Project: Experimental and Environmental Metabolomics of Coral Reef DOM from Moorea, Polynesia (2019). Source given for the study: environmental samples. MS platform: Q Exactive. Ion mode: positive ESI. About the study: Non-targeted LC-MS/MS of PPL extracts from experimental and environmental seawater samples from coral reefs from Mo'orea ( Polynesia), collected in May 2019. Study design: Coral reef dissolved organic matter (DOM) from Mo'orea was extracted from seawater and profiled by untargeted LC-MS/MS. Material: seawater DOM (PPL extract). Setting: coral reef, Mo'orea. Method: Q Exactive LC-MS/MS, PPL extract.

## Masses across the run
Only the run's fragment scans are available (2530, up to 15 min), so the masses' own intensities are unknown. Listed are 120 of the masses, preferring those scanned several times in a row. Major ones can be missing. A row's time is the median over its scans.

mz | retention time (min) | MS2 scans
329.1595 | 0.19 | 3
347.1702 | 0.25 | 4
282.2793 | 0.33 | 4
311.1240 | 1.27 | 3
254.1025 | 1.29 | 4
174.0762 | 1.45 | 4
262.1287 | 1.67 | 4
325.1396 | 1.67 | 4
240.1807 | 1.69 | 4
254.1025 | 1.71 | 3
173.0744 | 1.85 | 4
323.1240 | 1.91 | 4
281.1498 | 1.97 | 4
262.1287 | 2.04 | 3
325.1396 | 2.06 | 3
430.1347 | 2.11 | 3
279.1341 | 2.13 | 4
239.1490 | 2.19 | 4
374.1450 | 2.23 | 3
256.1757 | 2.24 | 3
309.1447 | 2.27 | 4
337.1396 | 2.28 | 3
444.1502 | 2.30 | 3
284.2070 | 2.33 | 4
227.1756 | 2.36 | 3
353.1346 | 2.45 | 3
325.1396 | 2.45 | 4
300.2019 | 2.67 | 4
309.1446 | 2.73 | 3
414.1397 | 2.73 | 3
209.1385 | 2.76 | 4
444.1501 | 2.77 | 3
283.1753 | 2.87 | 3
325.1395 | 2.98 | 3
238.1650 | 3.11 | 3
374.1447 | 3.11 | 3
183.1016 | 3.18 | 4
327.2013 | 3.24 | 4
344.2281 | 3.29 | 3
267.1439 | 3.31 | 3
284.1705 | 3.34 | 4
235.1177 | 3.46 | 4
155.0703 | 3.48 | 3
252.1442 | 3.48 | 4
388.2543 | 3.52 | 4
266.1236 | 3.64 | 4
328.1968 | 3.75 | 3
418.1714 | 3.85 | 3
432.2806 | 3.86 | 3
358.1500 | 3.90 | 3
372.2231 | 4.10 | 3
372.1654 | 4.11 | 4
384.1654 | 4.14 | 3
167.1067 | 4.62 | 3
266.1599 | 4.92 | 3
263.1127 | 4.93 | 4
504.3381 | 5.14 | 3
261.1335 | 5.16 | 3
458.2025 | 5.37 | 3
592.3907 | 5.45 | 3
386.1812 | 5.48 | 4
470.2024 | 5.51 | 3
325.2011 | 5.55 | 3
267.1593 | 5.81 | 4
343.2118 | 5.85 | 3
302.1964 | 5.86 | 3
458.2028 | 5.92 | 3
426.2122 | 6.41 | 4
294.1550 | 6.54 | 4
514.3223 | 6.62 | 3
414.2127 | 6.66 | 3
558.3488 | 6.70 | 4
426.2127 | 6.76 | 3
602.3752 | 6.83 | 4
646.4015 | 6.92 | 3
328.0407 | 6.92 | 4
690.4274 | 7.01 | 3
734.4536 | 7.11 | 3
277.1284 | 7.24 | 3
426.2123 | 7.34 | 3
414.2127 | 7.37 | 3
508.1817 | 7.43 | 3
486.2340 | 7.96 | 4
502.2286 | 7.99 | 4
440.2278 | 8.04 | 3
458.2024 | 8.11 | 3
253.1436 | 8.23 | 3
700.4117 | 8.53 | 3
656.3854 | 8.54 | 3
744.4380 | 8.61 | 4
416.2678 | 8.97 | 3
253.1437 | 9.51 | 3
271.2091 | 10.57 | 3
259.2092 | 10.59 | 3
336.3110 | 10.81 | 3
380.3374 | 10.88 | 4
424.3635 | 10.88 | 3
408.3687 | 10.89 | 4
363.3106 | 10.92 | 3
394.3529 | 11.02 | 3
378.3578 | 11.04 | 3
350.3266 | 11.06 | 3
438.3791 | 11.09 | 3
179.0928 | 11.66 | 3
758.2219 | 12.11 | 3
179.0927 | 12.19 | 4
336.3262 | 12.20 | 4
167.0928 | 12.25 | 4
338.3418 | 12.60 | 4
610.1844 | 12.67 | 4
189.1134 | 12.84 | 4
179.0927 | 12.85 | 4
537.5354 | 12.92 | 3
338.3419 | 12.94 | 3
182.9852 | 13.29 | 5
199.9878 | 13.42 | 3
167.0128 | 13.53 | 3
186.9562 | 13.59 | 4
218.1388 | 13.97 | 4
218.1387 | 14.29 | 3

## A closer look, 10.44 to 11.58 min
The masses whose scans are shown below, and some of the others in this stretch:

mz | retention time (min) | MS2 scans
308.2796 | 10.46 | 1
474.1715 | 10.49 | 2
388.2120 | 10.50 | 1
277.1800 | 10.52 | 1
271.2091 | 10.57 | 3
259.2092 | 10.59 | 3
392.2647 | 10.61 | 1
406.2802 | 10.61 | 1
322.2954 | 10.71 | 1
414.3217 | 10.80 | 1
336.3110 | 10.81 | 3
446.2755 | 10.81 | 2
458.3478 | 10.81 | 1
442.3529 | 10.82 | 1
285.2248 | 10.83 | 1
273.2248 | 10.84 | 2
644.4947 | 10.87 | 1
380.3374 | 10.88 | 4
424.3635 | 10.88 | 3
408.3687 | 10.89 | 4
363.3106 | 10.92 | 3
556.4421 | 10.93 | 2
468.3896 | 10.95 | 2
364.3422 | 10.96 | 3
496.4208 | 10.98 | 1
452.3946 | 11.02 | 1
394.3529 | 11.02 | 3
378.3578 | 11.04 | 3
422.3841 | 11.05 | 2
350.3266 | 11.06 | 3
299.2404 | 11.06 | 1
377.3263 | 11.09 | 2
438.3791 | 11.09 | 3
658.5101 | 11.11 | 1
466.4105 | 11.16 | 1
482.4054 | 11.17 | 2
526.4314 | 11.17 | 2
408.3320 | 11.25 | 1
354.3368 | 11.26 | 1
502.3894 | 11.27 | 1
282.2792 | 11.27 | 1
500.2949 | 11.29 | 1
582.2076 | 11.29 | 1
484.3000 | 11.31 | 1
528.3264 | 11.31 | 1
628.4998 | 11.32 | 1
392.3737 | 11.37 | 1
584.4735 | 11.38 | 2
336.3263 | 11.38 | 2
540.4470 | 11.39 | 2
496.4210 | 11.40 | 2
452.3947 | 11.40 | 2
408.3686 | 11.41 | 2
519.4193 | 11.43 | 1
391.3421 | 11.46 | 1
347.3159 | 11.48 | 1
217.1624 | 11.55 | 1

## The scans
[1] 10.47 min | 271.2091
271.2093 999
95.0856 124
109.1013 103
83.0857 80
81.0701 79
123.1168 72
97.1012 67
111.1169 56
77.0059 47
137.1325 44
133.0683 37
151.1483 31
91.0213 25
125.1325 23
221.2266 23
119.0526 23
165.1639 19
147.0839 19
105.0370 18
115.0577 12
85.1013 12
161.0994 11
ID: C16H31OS+; most likely C16H30OS as [M+H]+. No structure assigned.
Annotated peaks:
- 77.0059 C2H5OS+
- 81.0701 C6H9+
- 83.0857 C6H11+
- 85.1013 C6H13+
- 91.0213 C3H7OS+
- 95.0856 C7H11+
- 97.1012 C7H13+
- 105.0370 C4H9OS+
- 109.1013 C8H13+
- 111.1169 C8H15+
- 115.0577 C6H11S+
- 119.0526 C5H11OS+
- 123.1168 C9H15+
- 125.1325 C9H17+
- 133.0683 C6H13OS+
- 137.1325 C10H17+
- 147.0839 C7H15OS+
- 151.1483 C11H19+
- 161.0994 C8H17OS+
- 165.1639 C12H21+
- 221.2266 C16H29+
- 271.2093 precursor

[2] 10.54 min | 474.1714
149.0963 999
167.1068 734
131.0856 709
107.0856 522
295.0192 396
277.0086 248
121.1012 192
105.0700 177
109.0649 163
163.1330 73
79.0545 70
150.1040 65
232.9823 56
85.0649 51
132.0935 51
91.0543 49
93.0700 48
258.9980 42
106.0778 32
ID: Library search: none. No formula scored well. Small ions: 163.1330 C8H19O3+, 149.0963 C10H13O+, 131.0856 C10H11+, 121.1012 C9H13+, 109.0649 C7H9O+, 107.0856 C8H11+, 105.0700 C8H9+, 85.0649 C5H9O+, 79.0545 C6H7+.

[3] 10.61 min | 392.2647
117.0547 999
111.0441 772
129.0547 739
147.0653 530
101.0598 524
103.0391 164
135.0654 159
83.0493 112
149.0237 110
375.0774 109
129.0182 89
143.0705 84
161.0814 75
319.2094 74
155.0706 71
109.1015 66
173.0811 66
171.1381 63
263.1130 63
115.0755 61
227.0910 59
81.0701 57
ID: Ion formula probably C19H38NO7+.
Annotated peaks:
- 81.0701 C6H9+
- 83.0493 C5H7O+
- 101.0598 C5H9O2+
- 103.0391 C4H7O3+
- 109.1015 C8H13+
- 111.0441 C6H7O2+
- 115.0755 C6H11O2+
- 117.0547 C5H9O3+
- 129.0182 C5H5O4+
- 129.0547 C6H9O3+
- 135.0654 C5H11O4+
- 143.0705 C7H11O3+
- 147.0653 C6H11O4+
- 149.0237 C8H5O3+
- 155.0706 C8H11O3+
- 161.0814 C7H13O4+
- 171.1381 C10H19O2+
- 173.0811 C8H13O4+
- 263.1130 C11H19O7+

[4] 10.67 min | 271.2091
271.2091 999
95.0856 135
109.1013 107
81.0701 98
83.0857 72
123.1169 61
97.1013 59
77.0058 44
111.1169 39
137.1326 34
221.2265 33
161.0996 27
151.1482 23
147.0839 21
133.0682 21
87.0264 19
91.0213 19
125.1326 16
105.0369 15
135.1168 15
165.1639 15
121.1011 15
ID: C16H31OS+; most likely C16H30OS as [M+H]+. No structure assigned.
Annotated peaks:
- 77.0058 C2H5OS+
- 81.0701 C6H9+
- 83.0857 C6H11+
- 87.0264 C4H7S+
- 91.0213 C3H7OS+
- 95.0856 C7H11+
- 97.1013 C7H13+
- 105.0369 C4H9OS+
- 109.1013 C8H13+
- 111.1169 C8H15+
- 121.1011 C9H13+
- 123.1169 C9H15+
- 125.1326 C9H17+
- 133.0682 C6H13OS+
- 135.1168 C10H15+
- 137.1326 C10H17+
- 147.0839 C7H15OS+
- 151.1482 C11H19+
- 161.0996 C8H17OS+
- 165.1639 C12H21+
- 221.2265 C16H29+
- 271.2091 precursor

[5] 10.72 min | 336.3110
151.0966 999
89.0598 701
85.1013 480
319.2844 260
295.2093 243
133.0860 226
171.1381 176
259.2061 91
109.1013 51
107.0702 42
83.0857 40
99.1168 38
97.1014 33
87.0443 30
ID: Likely Triethylene Glycol Monododecyl Ether, CCCCCCCCCCCCOCCOCCOCCO or a close isomer (C18H38O4, [M+NH4]+).
Annotated peaks:
- 83.0857 C6H11+
- 85.1013 C6H13+
- 107.0702 C4H11O3+
- 109.1013 C8H13+
- 151.0966 C6H15O4+
- 171.1381 C10H19O2+
- 319.2844 C18H39O4+

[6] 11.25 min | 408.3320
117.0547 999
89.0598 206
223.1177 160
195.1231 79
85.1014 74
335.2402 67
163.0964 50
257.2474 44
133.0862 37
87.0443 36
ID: Likely methyl 2-[2-[2-(2-dodecoxyethoxy)ethoxy]ethoxy]acetate, CCCCCCCCCCCCOCCOCCOCCOCC(=O)OC or a close isomer (C21H42O6, [M+NH4]+). Class: Carboxylic acids and derivatives.
Annotated peaks:
- 85.1014 C6H13+
- 117.0547 C5H9O3+
- 163.0964 C7H15O4+
- 195.1231 C8H19O5+
- 223.1177 C9H19O6+
- 257.2474 C16H33O2+

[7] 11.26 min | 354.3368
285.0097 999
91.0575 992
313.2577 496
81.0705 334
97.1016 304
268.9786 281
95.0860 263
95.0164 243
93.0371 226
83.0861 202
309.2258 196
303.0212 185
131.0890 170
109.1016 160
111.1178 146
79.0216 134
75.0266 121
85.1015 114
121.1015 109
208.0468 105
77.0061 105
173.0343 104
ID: The ion is C22H44NO2+. This scan alone may not settle the call.

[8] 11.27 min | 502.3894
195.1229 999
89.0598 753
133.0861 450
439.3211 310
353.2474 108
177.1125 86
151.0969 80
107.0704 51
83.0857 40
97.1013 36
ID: C31H52NO4+; most likely C31H48O4 as [M+NH4]+. No structure assigned. This scan alone may not settle the call.
Annotated peaks:
- 107.0704 C4H11O3+
- 151.0969 C6H15O4+
- 439.3211 C29H43O3+

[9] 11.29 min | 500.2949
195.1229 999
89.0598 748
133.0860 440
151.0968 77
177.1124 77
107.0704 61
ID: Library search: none. No formula scored well. Small ions: 151.0968 C6H15O4+, 133.0860 C6H13O3+, 107.0704 C4H11O3+, 89.0598 C4H9O2+.

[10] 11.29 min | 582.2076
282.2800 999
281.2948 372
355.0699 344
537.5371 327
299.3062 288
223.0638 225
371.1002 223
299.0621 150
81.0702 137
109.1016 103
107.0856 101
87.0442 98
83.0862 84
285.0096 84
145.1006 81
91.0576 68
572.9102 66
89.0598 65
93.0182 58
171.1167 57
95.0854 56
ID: Likely siloxane background ion.

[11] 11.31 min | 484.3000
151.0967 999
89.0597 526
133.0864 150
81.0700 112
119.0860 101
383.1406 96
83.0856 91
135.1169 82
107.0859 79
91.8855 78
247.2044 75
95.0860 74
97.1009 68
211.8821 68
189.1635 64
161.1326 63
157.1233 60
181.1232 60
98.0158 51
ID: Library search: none. No formula scored well. Small ions: 161.1326 C12H17+, 151.0967 C6H15O4+, 135.1169 C10H15+, 133.0864 C6H13O3+, 119.0860 C9H11+, 107.0859 C8H11+, 97.1009 C7H13+, 95.0860 C7H11+, 89.0597 C4H9O2+, 83.0856 C6H11+, 81.0700 C6H9+.

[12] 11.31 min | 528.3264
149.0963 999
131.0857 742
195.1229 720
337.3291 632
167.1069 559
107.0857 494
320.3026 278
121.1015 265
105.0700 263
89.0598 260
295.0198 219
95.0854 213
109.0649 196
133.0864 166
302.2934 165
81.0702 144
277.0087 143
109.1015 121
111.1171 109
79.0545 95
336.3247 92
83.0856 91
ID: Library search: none. No formula scored well. Small ions: 149.0963 C10H13O+, 133.0864 C6H13O3+, 131.0857 C10H11+, 121.1015 C9H13+, 111.1171 C8H15+, 109.1015 C8H13+, 109.0649 C7H9O+, 107.0857 C8H11+, 105.0700 C8H9+, 95.0854 C7H11+, 89.0598 C4H9O2+, 83.0856 C6H11+, 81.0702 C6H9+, 79.0545 C6H7+.

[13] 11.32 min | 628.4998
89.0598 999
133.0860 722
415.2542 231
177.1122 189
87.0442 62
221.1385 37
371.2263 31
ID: Tentatively CCCCCCCCCCCCCCOCCOCCOCCOCCOCCOCCOCCOCCOCCO or a related isomer (C32H66O10, [M+NH4]+).
Annotated peaks:
- 87.0442 C4H7O2+
- 89.0598 C4H9O2+
- 133.0860 C6H13O3+
- 177.1122 C8H17O4+
- 415.2542 C18H39O10+

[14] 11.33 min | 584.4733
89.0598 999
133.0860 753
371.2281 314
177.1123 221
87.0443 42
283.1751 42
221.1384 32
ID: Tentatively CCCCCCCCCCCCCCOCCOCCOCCOCCOCCOCCOCCOCCO or a related isomer (C30H62O9, [M+NH4]+). Class: Organooxygen compounds.
Annotated peaks:
- 87.0443 C4H7O2+
- 89.0598 C4H9O2+
- 133.0860 C6H13O3+
- 177.1123 C8H17O4+
- 283.1751 C12H27O7+
- 371.2281 C16H35O9+

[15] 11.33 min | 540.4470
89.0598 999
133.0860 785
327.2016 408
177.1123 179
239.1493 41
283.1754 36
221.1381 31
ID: Tentatively CCCCCCCCCCCCCCOCCOCCOCCOCCOCCOCCOCCO or a related isomer (C28H58O8, [M+NH4]+).
Annotated peaks:
- 239.1493 C10H23O6+
- 327.2016 C14H31O8+

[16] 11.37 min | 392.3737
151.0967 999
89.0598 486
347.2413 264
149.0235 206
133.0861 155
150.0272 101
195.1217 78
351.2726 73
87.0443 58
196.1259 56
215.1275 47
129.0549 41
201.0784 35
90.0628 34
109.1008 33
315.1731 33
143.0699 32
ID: C22H50NO4+; most likely C22H46O4 as [M+NH4]+. No structure assigned.
Annotated peaks:
- 87.0443 C4H7O2+
- 151.0967 C6H15O4+
Structure candidates for C22H46O4 [M+NH4]+, most likely first:
- 2-[2-(2-hexadecoxyethoxy)ethoxy]ethanol, CCCCCCCCCCCCCCCCOCCOCCOCCO 55%
- not listed 45%

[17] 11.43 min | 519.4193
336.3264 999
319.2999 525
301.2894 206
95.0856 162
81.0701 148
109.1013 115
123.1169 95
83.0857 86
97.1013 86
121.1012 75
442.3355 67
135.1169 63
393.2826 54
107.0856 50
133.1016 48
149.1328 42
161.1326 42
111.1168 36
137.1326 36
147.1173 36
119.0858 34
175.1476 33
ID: Ion formula probably C28H59N2O4S+.
Annotated peaks:
- 81.0701 C6H9+
- 83.0857 C6H11+
- 95.0856 C7H11+
- 97.1013 C7H13+
- 107.0856 C8H11+
- 109.1013 C8H13+
- 121.1012 C9H13+
- 123.1169 C9H15+
- 133.1016 C10H13+
- 135.1169 C10H15+
- 149.1328 C11H17+
- 161.1326 C12H17+
- 336.3264 C22H42NO+
- 442.3355 C25H48NO3S+

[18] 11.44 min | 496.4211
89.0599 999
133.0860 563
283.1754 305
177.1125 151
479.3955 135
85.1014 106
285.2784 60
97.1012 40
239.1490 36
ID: C26H58NO7+; most likely C26H54O7 as [M+NH4]+. No structure assigned.
Annotated peaks:
- 85.1014 C6H13+
- 97.1012 C7H13+
- 283.1754 C12H27O7+
- 479.3955 C26H55O7+

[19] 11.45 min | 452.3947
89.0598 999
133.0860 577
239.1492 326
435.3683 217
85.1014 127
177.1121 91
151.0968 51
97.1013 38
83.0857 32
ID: Likely CCCCCCCCCCCCCCOCCOCCOCCOCCOCCO or a close isomer (C24H50O6, [M+NH4]+).
Annotated peaks:
- 85.1014 C6H13+
- 151.0968 C6H15O4+
- 239.1492 C10H23O6+
- 435.3683 C24H51O6+

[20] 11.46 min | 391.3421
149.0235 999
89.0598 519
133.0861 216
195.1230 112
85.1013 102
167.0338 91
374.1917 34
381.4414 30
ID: The ion is C22H47O5+.

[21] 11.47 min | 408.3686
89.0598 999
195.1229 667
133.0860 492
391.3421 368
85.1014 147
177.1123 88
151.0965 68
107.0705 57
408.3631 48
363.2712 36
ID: Tentatively 2-[2-[2-(2-tetradecoxyethoxy)ethoxy]ethoxy]ethanol, CCCCCCCCCCCCCCOCCOCCOCCOCCO or a related isomer (C22H46O5, [M+NH4]+).
Annotated peaks:
- 85.1014 C6H13+
- 107.0705 C4H11O3+
- 151.0965 C6H15O4+
- 195.1229 C8H19O5+
- 391.3421 C22H47O5+

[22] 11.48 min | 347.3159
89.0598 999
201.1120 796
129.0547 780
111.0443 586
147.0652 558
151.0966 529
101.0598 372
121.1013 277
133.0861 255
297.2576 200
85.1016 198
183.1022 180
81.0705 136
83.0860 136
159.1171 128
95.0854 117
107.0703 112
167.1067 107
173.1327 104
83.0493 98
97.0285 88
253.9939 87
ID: Ion formula probably C20H43O4+.

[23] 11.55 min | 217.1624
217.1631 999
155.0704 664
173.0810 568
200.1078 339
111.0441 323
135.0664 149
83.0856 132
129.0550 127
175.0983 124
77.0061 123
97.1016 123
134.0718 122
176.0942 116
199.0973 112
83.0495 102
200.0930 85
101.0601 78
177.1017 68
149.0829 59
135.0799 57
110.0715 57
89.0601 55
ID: Ion formula probably C12H25OS+. This scan alone may not settle the call. Some main peaks are unassigned, so the spectrum may be mixed.

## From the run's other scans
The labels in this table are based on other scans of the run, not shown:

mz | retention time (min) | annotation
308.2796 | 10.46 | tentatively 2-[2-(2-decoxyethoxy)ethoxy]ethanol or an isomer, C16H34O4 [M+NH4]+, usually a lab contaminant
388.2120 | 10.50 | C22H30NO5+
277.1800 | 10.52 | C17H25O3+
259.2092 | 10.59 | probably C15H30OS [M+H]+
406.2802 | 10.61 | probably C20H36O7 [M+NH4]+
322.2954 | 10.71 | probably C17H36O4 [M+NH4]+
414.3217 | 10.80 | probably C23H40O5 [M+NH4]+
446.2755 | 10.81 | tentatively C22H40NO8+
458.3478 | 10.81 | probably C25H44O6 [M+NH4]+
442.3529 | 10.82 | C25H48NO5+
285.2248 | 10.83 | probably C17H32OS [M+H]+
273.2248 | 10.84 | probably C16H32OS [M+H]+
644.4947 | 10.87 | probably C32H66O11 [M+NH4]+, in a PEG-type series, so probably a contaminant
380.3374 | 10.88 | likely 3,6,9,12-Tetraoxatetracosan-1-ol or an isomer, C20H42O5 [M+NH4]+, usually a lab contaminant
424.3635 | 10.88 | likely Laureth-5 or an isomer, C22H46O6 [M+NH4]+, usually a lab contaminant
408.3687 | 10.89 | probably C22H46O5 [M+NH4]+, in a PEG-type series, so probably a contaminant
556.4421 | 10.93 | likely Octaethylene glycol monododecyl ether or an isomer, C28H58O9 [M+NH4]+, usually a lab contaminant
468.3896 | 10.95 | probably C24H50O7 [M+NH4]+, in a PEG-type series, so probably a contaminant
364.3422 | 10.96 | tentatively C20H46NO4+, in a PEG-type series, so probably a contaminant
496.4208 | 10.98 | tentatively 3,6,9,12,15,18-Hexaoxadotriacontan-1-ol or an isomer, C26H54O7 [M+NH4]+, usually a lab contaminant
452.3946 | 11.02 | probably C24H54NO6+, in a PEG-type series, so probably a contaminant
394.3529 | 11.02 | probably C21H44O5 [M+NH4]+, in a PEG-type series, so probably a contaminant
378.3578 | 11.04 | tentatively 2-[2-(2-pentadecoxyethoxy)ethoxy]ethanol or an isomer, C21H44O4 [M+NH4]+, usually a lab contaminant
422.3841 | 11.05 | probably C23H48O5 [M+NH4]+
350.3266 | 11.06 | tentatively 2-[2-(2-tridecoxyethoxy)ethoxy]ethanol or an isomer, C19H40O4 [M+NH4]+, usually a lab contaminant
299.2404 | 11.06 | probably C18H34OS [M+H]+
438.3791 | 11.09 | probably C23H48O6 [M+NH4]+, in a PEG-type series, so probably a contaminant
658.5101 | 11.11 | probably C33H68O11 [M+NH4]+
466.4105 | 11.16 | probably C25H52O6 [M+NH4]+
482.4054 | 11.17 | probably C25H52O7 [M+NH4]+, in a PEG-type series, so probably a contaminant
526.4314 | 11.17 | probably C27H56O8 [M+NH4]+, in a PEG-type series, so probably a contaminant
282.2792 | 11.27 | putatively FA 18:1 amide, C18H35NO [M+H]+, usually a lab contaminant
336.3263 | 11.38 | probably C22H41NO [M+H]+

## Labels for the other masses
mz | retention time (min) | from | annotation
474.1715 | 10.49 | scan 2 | unlabelled
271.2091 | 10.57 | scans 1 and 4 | probably C16H30OS [M+H]+
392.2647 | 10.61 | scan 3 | tentatively C19H38NO7+
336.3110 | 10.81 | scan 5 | likely Triethylene Glycol Monododecyl Ether or an isomer, C18H38O4 [M+NH4]+, usually a lab contaminant
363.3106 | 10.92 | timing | probably [M+H]+ of the molecule that gives 380.3374 (likely 3,6,9,12-Tetraoxatetracosan-1-ol or an isomer), usually a lab contaminant
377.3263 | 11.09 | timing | probably [M+H]+ of the molecule that gives 394.3529 (C21H44O5), in a PEG-type series, so probably a contaminant
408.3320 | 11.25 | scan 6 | likely methyl 2-[2-[2-(2-dodecoxyethoxy)ethoxy]ethoxy]acetate or an isomer, C21H42O6 [M+NH4]+, usually a lab contaminant
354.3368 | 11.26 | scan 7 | probably C22H44NO2+
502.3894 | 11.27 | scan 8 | probably C31H48O4 [M+NH4]+
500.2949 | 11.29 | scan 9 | unlabelled
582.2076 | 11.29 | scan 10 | probably a siloxane background ion
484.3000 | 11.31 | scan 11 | unlabelled
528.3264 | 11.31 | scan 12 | unlabelled
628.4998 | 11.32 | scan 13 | tentatively CCCCCCCCCCCCCCOCCOCCOCCOCCOCCOCCOCCOCCOCCO or an isomer, C32H66O10 [M+NH4]+, usually a lab contaminant
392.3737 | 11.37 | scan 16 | probably C22H46O4 [M+NH4]+
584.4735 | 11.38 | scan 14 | tentatively CCCCCCCCCCCCCCOCCOCCOCCOCCOCCOCCOCCOCCO or an isomer, C30H62O9 [M+NH4]+, usually a lab contaminant
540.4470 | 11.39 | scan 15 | tentatively CCCCCCCCCCCCCCOCCOCCOCCOCCOCCOCCOCCO or an isomer, C28H58O8 [M+NH4]+, usually a lab contaminant
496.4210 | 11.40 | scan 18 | probably C26H54O7 [M+NH4]+, in a PEG-type series, so probably a contaminant
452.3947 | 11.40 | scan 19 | likely CCCCCCCCCCCCCCOCCOCCOCCOCCOCCO or an isomer, C24H50O6 [M+NH4]+, usually a lab contaminant
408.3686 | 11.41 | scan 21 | tentatively 2-[2-[2-(2-tetradecoxyethoxy)ethoxy]ethoxy]ethanol or an isomer, C22H46O5 [M+NH4]+, usually a lab contaminant
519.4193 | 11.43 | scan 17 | tentatively C28H59N2O4S+
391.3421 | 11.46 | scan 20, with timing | probably [M+H]+ of the molecule that gives 408.3686 (C22H46O5), usually a lab contaminant
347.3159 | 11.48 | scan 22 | tentatively C20H43O4+
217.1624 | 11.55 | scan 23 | tentatively C12H25OS+ (the spectrum may be mixed)

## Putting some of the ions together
- At 10.88 min, 2 masses probably come from one molecule, likely 3,6,9,12-Tetraoxatetracosan-1-ol or an isomer (C20H42O5), usually a lab contaminant: 380.3374 [M+NH4]+ and 363.3106 [M+H]+.
- At 11.02 min, 2 masses probably come from one molecule, C21H44O5, in a PEG-type series, so probably a contaminant: 394.3529 [M+NH4]+ and 377.3263 [M+H]+.
- At 11.41 min, 2 masses probably come from one molecule, tentatively 2-[2-[2-(2-tetradecoxyethoxy)ethoxy]ethoxy]ethanol or an isomer (C22H46O5), usually a lab contaminant: 408.3686 [M+NH4]+ and 391.3421 [M+H]+.